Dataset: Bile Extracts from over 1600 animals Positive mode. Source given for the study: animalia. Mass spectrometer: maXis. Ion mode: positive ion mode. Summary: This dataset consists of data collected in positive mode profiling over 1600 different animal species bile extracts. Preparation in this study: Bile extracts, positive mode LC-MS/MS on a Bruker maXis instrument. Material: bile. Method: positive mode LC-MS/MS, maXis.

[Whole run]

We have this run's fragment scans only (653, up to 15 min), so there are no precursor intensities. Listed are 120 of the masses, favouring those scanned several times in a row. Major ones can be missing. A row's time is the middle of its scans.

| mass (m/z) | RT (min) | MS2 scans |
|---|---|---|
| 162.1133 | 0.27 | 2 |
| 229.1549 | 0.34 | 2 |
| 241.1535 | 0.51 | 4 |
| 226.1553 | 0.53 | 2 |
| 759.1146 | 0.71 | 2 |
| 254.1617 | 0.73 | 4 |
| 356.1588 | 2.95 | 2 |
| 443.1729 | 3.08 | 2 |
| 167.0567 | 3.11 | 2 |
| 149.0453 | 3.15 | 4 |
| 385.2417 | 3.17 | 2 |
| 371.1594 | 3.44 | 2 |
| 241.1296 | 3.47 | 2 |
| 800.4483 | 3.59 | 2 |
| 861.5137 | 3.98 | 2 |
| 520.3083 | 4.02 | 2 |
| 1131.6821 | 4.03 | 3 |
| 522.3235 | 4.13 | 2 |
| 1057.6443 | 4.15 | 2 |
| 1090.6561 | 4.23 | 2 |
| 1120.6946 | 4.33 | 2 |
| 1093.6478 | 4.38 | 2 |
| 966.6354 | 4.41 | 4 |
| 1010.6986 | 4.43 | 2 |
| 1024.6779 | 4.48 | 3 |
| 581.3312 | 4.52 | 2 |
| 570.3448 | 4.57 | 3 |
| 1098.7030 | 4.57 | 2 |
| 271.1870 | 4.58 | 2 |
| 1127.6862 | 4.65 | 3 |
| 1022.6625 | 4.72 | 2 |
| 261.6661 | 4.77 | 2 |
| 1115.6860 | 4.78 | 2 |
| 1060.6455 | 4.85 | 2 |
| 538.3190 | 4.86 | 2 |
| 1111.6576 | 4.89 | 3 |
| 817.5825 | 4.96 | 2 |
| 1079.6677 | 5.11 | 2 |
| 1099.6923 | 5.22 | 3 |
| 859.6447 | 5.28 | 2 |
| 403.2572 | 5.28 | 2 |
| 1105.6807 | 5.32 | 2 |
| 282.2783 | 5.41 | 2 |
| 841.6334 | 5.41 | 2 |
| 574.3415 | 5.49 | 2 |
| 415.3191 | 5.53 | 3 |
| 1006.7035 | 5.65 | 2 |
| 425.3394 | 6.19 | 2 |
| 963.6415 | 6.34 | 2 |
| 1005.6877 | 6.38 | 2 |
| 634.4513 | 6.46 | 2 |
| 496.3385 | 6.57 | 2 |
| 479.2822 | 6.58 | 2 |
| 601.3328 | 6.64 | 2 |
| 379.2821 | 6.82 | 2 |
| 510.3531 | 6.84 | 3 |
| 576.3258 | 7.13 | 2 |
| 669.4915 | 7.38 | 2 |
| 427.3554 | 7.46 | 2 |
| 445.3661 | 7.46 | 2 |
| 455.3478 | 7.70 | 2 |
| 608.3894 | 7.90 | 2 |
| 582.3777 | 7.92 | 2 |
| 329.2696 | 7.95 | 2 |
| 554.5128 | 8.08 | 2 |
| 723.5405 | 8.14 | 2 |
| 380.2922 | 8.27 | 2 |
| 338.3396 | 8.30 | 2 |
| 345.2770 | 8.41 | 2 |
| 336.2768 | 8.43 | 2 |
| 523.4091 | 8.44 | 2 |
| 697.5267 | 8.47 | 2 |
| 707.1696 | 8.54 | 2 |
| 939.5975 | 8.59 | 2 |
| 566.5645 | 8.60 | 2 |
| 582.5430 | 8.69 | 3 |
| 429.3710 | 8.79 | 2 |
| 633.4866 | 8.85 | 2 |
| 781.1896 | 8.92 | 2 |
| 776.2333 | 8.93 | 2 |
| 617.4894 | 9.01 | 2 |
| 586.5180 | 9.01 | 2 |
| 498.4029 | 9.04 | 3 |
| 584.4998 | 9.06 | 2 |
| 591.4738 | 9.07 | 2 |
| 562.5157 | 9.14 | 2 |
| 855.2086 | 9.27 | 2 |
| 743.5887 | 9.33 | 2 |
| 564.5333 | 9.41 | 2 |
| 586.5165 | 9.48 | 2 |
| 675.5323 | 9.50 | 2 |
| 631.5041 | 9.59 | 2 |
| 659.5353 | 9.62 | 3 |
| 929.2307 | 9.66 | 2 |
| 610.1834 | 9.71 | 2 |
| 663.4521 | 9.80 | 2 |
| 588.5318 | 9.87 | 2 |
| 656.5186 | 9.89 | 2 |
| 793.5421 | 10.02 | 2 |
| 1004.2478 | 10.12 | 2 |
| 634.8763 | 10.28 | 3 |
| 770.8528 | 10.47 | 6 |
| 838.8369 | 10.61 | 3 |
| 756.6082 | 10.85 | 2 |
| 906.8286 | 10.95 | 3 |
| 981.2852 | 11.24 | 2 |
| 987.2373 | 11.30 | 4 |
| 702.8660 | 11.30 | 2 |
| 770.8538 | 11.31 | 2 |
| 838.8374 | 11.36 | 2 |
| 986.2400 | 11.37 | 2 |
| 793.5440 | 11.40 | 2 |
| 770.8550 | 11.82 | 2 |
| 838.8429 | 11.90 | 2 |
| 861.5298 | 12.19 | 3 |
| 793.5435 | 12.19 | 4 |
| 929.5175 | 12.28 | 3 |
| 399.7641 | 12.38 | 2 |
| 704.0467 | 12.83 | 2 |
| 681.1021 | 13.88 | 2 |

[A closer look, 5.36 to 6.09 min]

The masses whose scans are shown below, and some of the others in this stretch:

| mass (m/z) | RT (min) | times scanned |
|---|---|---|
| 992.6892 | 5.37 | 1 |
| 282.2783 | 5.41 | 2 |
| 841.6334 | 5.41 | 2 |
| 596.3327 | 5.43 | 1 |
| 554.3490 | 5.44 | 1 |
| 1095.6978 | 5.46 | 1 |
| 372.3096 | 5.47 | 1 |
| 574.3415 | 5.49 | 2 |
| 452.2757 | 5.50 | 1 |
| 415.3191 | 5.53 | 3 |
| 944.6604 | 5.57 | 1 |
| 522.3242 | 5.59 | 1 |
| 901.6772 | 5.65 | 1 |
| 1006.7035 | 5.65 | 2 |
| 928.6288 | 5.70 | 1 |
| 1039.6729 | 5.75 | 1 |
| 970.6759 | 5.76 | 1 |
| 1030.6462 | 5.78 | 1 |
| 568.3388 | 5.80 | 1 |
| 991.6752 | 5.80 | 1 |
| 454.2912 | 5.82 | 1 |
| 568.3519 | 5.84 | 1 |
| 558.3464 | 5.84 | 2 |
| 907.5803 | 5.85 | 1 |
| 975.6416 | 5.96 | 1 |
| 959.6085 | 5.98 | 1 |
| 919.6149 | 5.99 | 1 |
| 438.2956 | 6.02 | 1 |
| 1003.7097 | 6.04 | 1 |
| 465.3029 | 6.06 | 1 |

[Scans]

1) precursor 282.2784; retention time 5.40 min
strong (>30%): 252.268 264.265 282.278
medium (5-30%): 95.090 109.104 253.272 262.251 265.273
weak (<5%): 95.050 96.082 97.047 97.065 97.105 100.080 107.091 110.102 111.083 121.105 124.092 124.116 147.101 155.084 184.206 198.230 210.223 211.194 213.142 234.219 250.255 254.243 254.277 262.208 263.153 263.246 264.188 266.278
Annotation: Precursor loses CH2O to 252.268. Ion formula C18H36NO+; adduct and structure open. A better scan would help confirm this.

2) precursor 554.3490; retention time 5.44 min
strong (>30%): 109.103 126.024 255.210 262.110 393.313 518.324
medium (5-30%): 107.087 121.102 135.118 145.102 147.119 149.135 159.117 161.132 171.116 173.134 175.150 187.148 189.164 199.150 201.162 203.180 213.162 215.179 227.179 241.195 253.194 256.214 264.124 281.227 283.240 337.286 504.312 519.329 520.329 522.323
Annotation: Peaks explained: 393.313 C28H41O+, 255.210 C19H27+. Ion formula C30H52NO6S+; adduct and structure open. Class: Steroids and steroid derivatives.

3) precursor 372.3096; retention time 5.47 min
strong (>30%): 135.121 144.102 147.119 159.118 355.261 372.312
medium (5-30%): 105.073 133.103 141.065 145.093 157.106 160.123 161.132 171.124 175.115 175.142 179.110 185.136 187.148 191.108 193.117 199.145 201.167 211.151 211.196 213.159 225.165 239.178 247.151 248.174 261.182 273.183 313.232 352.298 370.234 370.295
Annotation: Ion formula C21H42NO4+; adduct and structure open. A better scan would help confirm this. Much of the strong signal is not assigned to this ion.

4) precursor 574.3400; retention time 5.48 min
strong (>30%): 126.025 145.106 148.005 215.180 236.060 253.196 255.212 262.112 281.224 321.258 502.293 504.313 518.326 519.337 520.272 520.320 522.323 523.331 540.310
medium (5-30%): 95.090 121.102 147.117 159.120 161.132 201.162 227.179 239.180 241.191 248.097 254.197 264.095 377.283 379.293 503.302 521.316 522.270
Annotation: Tentatively CC(CCC(O)C(C)C(=O)NCCS(=O)(=O)O)C1CCC2C3C(O)CC4CC(O)CCC4(C)C3CC(O)C12C or a related isomer (C29H51NO8S, [M+H]+). Class: Steroids and steroid derivatives.

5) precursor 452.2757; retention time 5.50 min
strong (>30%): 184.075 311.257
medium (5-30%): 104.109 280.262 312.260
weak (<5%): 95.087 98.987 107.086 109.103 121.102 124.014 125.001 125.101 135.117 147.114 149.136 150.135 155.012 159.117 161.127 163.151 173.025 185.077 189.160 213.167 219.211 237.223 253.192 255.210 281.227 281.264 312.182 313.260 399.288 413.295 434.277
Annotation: Fragments: 311.257 C19H35O3+, 280.262 C18H34NO+, 125.001 C2H6O4P+, 104.109 C5H14NO+. Ion formula C21H43NO7P+; adduct and structure open. Class: Glycerophospholipids.

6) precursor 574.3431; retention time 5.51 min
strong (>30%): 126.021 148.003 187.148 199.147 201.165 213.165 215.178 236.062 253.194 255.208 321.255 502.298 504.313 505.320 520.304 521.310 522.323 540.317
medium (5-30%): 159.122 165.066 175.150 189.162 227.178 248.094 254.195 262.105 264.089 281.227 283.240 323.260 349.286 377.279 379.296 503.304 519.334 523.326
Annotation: Peaks explained: 521.310 C26H49O8S+, 502.298 C29H44NO4S+, 253.194 C19H25+, 126.021 C2H8NO3S+. Level 3: C29H51NO8S | [M+H]+ | CC(CCC(O)C(C)C(=O)NCCS(=O)(=O)O)C1CCC2C3C(O)CC4CC(O)CCC4(C)C3CC(O)C12C or isomer

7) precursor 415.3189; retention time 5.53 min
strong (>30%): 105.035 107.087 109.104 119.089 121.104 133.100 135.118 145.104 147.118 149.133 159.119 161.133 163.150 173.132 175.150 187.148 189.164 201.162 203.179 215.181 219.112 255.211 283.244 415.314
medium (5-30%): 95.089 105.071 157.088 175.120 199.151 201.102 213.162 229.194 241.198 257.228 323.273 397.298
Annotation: Ion formula probably C27H43O3+. A better scan would help confirm this.

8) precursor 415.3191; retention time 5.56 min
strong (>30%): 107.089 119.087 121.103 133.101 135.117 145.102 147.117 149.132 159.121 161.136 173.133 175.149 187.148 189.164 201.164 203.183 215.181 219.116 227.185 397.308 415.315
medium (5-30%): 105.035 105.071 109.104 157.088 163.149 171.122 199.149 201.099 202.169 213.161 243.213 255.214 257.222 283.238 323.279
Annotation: C27H43O3+; most likely C27H46O5 as [M+H-2H2O]+. No structure assigned. Class: Steroids and steroid derivatives.

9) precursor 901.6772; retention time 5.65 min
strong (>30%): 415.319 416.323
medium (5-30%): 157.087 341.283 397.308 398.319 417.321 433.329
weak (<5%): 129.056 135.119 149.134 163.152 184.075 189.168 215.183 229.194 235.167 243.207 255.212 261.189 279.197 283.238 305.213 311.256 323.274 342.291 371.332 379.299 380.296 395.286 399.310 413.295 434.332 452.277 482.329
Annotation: Fragment formulas: 433.329 C27H45O4+, 415.319 C27H43O3+, 397.308 C27H41O2+, 157.087 C8H13O3+. Ion formula probably C54H93O10+. Class: Steroids and steroid derivatives.
Structure candidates for C27H46O5 [2M+H]+, most likely first:
3alpha,7alpha,24-trihydroxy-5beta-cholestan-26-oic acid, CC(CCC(O)C(C)C(=O)O)C1CCC2C3C(O)CC4CC(O)CCC4(C)C3CCC12C 0.21
CC(CCC(O)C(C)C(=O)O)C1CCC2C3CC(O)C4CC(O)CCC4(C)C3CCC12C 0.06
3alpha,12alpha,24R-Trihydroxy-5beta-cholestan-26-oic acid, CC(CCC(O)C(C)C(=O)O)C1CCC2C3CCC4CC(O)CCC4(C)C3CC(O)C12C 0.06
not listed 0.67

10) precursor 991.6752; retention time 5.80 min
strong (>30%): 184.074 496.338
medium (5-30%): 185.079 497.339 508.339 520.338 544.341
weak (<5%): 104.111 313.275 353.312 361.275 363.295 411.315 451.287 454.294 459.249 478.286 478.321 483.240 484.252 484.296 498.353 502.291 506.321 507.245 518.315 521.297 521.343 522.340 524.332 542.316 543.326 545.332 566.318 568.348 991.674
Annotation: Ion formula C48H101N2O14P2+; adduct and structure open. Class: Glycerophospholipids.

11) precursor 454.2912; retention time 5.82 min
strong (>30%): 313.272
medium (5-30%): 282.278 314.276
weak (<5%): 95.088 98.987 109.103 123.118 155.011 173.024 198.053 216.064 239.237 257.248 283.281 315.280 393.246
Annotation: Fragments: 313.272 C19H37O3+, 282.278 C18H36NO+. [M+H]+ of LPE 16:0, C21H44NO7P (rule-based lipid annotation).

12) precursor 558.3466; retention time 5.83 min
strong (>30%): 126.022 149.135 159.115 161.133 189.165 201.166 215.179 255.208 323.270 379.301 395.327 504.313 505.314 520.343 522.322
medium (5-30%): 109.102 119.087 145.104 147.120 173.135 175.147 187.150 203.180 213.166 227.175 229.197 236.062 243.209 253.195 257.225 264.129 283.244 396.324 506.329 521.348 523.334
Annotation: Fragments: 522.322 C29H48NO5S+, 504.313 C29H46NO4S+, 215.179 C16H23+, 126.022 C2H8NO3S+. C29H52NO7S+; most likely C29H51NO7S as [M+H]+. No structure assigned. Class: Steroids and steroid derivatives.

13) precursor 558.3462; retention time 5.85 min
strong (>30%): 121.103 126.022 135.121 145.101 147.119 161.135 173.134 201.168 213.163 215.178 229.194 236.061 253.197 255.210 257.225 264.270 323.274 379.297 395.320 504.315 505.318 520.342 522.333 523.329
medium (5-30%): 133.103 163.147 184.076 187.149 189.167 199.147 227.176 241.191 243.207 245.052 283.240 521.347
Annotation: Assigned product ions: 504.315 C29H46NO4S+, 126.022 C2H8NO3S+. C29H52NO7S+; most likely C29H51NO7S as [M+H]+. No structure assigned. Class: Steroids and steroid derivatives.

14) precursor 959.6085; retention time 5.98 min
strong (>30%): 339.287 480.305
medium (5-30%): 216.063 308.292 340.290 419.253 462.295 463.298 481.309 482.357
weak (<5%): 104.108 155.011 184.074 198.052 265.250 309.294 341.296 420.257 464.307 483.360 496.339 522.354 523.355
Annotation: Fragment formulas: 339.287 C21H39O3+, 308.292 C20H38NO+, 216.063 C5H15NO6P+. Ion formula C46H93N2O14P2+; adduct and structure open. Class: Glycerophospholipids.

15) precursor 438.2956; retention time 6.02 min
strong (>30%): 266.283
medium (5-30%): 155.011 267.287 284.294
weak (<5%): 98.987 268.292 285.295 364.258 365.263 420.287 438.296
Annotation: [M+H]+ of LPE O-16:1, C21H44NO6P; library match, given at the level the spectrum supports. Compound class: ether lysophosphatidylethanolamine.

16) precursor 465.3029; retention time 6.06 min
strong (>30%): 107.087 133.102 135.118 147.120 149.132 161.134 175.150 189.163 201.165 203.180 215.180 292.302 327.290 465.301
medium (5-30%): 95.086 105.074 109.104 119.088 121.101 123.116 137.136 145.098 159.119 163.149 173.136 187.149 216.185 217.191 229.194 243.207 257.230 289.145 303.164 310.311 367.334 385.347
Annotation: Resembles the [M+H-2H2O]+ spectrum of 5beta-Cholestane-3alpha,7alpha,26-triol (CC(CO)CCCC(C)C1CCC2C3C(O)CC4CC(O)CCC4(C)C3CCC12C, m/z 385.3465); the precursor differs by +O3S. 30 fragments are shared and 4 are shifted. That gives C27H45O4S+. Suggests sulfate added. Treat the relationship as a lead only.

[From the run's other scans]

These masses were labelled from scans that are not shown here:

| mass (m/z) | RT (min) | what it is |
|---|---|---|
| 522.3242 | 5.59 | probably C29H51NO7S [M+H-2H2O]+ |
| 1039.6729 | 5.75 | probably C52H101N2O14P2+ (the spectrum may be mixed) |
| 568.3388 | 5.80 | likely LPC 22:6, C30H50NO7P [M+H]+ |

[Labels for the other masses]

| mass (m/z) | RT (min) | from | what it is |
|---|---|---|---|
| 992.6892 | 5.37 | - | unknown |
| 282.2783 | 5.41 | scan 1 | probably C18H36NO+ |
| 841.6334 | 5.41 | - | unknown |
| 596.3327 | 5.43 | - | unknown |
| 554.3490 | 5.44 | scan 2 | C30H52NO6S+ |
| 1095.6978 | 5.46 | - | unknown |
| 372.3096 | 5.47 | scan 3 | probably C21H42NO4+ (the spectrum may be mixed) |
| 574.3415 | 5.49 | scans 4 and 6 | tentatively CC(CCC(O)C(C)C(=O)NCCS(=O)(=O)O)C1CCC2C3C(O)CC4CC(O)CCC4(C)C3CC(O)C12C or an isomer, C29H51NO8S [M+H]+ |
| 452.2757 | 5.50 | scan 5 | C21H43NO7P+ |
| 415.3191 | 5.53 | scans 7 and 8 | probably C27H46O5 [M+H-2H2O]+ |
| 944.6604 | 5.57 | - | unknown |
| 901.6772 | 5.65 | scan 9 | tentatively C54H93O10+ |
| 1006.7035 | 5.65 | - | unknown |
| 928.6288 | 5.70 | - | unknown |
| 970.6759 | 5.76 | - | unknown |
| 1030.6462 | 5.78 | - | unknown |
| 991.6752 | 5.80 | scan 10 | C48H101N2O14P2+ |
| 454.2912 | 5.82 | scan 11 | LPE 16:0, C21H44NO7P [M+H]+ |
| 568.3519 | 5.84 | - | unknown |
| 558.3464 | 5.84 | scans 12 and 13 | probably C29H51NO7S [M+H]+ |
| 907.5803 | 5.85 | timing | probably [2M+H]+ of the molecule that gives 454.2912 (LPE 16:0) |
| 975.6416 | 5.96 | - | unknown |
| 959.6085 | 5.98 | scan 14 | C46H93N2O14P2+ |
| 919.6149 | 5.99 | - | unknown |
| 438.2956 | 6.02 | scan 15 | putatively LPE O-16:1, C21H44NO6P [M+H]+ |
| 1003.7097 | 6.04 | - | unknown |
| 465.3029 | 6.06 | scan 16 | C27H45O4S+ |

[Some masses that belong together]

- At 5.82 min, 2 masses probably come from one molecule, LPE 16:0 (C21H44NO7P): 454.2912 [M+H]+ and 907.5803 [2M+H]+.